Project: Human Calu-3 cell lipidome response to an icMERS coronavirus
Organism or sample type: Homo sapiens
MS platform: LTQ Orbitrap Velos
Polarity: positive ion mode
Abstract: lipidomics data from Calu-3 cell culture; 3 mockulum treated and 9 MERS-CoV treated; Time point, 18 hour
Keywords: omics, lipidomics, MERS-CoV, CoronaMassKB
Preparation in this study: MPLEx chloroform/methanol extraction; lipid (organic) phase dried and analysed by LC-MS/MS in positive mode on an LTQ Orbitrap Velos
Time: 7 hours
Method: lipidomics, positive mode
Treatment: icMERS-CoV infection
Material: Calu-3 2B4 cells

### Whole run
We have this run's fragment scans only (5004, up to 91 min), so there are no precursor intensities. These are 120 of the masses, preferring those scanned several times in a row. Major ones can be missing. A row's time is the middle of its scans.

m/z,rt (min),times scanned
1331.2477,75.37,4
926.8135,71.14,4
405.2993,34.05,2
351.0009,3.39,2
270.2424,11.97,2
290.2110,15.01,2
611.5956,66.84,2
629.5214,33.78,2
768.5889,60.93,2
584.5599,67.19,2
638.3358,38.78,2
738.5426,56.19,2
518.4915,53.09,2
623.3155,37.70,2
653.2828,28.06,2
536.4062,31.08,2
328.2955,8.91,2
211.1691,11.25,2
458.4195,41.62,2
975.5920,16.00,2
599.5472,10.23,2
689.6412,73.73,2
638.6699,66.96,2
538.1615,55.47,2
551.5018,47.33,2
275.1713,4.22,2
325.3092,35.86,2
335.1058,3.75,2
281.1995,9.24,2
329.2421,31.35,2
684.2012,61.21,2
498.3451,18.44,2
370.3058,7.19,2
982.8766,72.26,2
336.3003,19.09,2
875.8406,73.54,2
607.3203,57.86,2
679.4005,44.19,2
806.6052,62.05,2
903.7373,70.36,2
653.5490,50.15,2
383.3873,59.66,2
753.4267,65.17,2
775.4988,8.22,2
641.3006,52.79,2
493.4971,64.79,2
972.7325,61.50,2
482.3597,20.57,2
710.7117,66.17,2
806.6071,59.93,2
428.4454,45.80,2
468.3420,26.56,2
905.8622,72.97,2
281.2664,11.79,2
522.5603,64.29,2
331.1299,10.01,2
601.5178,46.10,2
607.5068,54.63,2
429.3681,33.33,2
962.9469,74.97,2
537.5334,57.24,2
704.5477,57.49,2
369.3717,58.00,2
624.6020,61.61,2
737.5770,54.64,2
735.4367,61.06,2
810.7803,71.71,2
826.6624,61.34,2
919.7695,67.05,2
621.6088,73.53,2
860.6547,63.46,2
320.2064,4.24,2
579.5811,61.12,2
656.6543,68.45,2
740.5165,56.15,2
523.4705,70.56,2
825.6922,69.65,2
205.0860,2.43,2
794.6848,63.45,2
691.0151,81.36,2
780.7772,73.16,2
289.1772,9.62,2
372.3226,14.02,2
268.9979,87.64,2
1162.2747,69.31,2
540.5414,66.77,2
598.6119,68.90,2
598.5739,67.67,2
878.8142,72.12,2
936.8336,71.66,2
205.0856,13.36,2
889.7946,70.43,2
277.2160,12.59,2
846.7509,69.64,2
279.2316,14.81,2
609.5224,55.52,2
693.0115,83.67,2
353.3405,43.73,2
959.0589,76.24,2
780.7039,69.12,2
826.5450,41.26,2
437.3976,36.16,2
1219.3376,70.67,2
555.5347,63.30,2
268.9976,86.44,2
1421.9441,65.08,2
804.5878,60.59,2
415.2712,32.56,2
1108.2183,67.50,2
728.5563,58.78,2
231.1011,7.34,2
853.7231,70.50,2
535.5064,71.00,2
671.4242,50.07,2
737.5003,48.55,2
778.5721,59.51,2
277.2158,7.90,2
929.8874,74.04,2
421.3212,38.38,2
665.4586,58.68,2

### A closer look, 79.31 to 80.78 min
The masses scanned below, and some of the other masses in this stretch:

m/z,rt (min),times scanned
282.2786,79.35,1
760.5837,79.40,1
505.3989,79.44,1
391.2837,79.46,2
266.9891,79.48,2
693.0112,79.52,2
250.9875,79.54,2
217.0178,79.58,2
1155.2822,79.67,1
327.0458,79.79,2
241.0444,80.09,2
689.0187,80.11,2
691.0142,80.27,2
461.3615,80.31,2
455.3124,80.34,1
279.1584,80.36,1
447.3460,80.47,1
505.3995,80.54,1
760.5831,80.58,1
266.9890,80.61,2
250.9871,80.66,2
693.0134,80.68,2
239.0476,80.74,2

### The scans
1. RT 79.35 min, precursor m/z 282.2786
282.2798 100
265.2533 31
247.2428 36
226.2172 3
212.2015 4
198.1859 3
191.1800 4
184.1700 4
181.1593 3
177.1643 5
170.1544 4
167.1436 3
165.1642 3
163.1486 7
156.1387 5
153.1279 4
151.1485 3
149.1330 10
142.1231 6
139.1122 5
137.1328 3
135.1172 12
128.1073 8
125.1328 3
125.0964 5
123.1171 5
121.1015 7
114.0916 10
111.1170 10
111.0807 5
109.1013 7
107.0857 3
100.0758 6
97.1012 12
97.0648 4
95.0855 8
A weak lead: FA 18:1 amide, C18H35NO, [M+H]+.
Peak assignments:
95.0855 = C7H11+
97.0648 = C6H9O+
97.1012 = C7H13+
100.0758 = C5H10NO+
107.0857 = C8H11+
109.1013 = C8H13+
111.0807 = C7H11O+
111.1170 = C8H15+
114.0916 = C6H12NO+
121.1015 = C9H13+
123.1171 = C9H15+
125.0964 = C8H13O+
125.1328 = C9H17+
128.1073 = C7H14NO+
135.1172 = C10H15+
137.1328 = C10H17+
139.1122 = C9H15O+
142.1231 = C8H16NO+
149.1330 = C11H17+
151.1485 = C11H19+
153.1279 = C10H17O+
156.1387 = C9H18NO+
165.1642 = C12H21+
167.1436 = C11H19O+
170.1544 = C10H20NO+
181.1593 = C12H21O+
184.1700 = C11H22NO+
198.1859 = C12H24NO+
212.2015 = C13H26NO+
226.2172 = C14H28NO+
247.2428 = C18H31+
265.2533 = C18H33O+
282.2798 = C18H36NO+ precursor

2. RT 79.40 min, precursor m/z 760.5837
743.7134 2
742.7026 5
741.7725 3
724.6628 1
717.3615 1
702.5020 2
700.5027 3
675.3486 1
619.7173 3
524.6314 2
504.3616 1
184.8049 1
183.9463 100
Ion formula probably C42H83NO8P+. A better scan would help confirm this. Much of the strong signal is not assigned to this ion.

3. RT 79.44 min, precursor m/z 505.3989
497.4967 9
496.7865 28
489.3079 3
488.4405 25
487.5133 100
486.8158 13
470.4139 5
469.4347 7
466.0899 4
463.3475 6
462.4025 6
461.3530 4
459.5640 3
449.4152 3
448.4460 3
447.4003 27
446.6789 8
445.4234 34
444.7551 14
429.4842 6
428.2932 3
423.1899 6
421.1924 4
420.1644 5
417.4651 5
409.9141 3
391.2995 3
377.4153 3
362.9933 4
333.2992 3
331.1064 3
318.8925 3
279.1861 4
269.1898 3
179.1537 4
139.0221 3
Ion formula probably C30H53N2O4+. A better scan would help confirm this. Much of the strong signal is not assigned to this ion.

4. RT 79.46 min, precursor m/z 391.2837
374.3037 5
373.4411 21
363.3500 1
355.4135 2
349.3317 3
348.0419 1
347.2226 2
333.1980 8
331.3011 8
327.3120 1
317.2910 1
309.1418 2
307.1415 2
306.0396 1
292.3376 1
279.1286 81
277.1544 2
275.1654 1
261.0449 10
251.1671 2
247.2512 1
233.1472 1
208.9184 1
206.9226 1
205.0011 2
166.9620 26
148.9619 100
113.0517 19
Ion formula probably C24H39O4+. A better scan would help confirm this. Much of the strong signal is not assigned to this ion.

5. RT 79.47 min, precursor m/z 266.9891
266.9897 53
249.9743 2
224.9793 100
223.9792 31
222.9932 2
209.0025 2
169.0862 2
Reads as inorganic or metal-containing ion.

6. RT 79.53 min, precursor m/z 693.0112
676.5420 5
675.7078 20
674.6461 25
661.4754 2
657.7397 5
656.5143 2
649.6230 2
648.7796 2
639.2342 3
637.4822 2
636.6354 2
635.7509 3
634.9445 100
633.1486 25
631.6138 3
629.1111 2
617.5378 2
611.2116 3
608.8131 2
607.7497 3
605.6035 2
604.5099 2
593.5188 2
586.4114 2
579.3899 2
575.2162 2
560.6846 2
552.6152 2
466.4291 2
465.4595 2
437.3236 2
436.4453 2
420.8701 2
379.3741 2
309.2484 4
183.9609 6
Reads as inorganic or metal-containing ion.

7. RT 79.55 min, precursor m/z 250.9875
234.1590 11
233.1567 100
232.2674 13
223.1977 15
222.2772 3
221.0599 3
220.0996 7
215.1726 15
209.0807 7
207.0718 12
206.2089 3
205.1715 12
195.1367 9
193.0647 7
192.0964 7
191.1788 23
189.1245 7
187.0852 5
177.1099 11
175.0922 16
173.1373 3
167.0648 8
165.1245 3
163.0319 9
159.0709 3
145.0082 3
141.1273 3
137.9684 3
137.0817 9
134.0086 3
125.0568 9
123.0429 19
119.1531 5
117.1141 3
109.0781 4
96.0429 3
Reads as inorganic or metal-containing ion. A better scan would help confirm this.

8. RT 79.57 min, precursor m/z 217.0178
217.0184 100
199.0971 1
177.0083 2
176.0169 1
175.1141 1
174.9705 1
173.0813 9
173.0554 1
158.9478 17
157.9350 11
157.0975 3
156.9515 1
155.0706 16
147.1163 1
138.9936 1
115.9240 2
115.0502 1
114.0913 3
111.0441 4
Not annotated.

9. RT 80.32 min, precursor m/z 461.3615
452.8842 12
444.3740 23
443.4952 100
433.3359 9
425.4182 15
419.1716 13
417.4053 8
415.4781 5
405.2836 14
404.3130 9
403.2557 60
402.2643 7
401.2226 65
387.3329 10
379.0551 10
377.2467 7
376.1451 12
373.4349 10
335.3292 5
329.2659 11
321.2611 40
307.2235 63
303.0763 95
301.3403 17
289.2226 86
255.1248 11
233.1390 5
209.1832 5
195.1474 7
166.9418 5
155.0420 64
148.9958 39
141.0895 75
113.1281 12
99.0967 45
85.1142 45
Ion formula probably C29H49O4+. A better scan would help confirm this. Much of the strong signal is not assigned to this ion.

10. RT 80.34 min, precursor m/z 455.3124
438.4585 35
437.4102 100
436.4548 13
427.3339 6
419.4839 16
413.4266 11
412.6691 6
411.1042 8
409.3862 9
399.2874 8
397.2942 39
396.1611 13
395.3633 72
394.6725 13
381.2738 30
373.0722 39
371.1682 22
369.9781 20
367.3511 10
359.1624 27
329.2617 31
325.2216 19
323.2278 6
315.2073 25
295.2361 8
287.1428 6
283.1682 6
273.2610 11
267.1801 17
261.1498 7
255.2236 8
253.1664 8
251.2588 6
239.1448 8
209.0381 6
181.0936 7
Ion formula probably C27H44NaO4+. Another ion of the same compound would help confirm this. Much of the strong signal is not assigned to this ion.

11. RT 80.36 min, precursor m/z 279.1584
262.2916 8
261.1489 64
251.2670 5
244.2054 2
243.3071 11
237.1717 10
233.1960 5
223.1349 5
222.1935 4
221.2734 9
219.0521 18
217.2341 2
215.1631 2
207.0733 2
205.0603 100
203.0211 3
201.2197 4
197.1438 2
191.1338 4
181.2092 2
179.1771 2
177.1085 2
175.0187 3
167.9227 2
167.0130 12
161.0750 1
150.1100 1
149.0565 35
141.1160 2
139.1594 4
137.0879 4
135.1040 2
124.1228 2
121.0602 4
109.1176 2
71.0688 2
Ion formula probably C16H23O4+. Much of the strong signal is not assigned to this ion.

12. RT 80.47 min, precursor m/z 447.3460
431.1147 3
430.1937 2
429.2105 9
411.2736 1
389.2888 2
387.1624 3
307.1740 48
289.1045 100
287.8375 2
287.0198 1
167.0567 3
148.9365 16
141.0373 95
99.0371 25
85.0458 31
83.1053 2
Ion formula probably C28H47O4+. A better scan would help confirm this. Much of the strong signal is not assigned to this ion.

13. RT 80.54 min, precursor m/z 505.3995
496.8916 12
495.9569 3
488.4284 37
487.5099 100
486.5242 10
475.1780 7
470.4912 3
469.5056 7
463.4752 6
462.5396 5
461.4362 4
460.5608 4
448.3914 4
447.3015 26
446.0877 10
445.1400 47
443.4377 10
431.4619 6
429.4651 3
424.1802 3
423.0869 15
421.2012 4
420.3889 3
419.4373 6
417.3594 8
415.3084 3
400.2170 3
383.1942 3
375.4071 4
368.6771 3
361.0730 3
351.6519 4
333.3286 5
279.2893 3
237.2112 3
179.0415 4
Ion formula probably C30H53N2O4+. A better scan would help confirm this. Much of the strong signal is not assigned to this ion.

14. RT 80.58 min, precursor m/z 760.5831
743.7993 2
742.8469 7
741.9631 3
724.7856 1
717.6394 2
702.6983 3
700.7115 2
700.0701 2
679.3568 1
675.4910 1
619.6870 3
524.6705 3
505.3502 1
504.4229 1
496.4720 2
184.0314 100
Likely the lipid PC 34:1 (C42H82NO8P, [M+H]+). A better scan would help confirm this.

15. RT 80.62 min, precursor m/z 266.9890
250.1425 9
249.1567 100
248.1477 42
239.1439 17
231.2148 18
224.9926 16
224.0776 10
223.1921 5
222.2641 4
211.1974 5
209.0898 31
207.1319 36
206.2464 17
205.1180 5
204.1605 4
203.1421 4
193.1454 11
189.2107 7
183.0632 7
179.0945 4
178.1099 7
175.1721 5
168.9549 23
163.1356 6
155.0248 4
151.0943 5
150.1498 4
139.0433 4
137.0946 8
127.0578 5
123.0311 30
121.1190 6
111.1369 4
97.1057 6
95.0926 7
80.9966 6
Reads as inorganic or metal-containing ion. A better scan would help confirm this.

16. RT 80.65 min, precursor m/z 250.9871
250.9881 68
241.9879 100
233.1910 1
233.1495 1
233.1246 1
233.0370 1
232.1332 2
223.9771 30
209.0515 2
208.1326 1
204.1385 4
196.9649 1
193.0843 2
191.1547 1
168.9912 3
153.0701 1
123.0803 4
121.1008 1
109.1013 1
Reads as inorganic or metal-containing ion.

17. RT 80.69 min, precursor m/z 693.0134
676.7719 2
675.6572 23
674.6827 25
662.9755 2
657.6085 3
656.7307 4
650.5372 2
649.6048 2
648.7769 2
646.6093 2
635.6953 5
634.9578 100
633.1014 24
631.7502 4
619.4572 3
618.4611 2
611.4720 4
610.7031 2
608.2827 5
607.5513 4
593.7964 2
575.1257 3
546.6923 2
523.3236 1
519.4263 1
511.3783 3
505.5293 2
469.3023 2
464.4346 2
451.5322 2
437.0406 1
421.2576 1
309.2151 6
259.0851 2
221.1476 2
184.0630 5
Reads as inorganic or metal-containing ion. A better scan would help confirm this.

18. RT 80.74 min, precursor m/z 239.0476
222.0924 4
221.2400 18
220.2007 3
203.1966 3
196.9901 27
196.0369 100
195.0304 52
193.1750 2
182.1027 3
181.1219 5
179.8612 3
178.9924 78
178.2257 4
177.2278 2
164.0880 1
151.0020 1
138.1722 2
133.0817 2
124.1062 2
Reads as inorganic or metal-containing ion. A better scan would help confirm this.

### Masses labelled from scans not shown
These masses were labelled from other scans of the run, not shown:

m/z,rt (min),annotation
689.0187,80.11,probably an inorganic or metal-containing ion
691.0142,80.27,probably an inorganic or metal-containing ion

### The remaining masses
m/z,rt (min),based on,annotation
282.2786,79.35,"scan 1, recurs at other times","tentatively FA 18:1 amide, C18H35NO [M+H]+, usually a lab contaminant (perhaps background, or a peak's tail)"
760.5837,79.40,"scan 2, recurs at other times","tentatively C42H83NO8P+ (the spectrum may be mixed) (perhaps background, or a peak's tail)"
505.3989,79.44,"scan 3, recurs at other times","tentatively C30H53N2O4+ (the spectrum may be mixed) (perhaps background, or a peak's tail)"
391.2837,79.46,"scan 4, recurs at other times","tentatively C24H39O4+ (the spectrum may be mixed) (perhaps background, or a peak's tail)"
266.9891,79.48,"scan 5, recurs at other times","probably an inorganic or metal-containing ion (perhaps background, or a peak's tail)"
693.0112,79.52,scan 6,probably an inorganic or metal-containing ion
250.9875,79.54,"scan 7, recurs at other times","probably an inorganic or metal-containing ion (perhaps background, or a peak's tail)"
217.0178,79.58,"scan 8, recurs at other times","no label (perhaps background, or a peak's tail)"
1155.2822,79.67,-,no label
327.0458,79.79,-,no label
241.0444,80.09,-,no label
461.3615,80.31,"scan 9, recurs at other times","tentatively C29H49O4+ (the spectrum may be mixed) (perhaps background, or a peak's tail)"
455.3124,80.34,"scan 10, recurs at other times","tentatively C27H44NaO4+ (the spectrum may be mixed) (perhaps background, or a peak's tail)"
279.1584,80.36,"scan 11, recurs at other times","tentatively C16H23O4+ (the spectrum may be mixed) (perhaps background, or a peak's tail)"
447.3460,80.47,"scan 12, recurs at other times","tentatively C28H47O4+ (the spectrum may be mixed) (perhaps background, or a peak's tail)"
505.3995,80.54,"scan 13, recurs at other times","tentatively C30H53N2O4+ (the spectrum may be mixed) (perhaps background, or a peak's tail)"
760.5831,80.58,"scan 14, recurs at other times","likely PC 34:1, C42H82NO8P [M+H]+ (perhaps background, or a peak's tail)"
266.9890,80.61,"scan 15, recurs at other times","probably an inorganic or metal-containing ion (perhaps background, or a peak's tail)"
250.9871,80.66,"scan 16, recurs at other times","probably an inorganic or metal-containing ion (perhaps background, or a peak's tail)"
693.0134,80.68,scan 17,probably an inorganic or metal-containing ion
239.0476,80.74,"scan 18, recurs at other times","probably an inorganic or metal-containing ion (perhaps background, or a peak's tail)"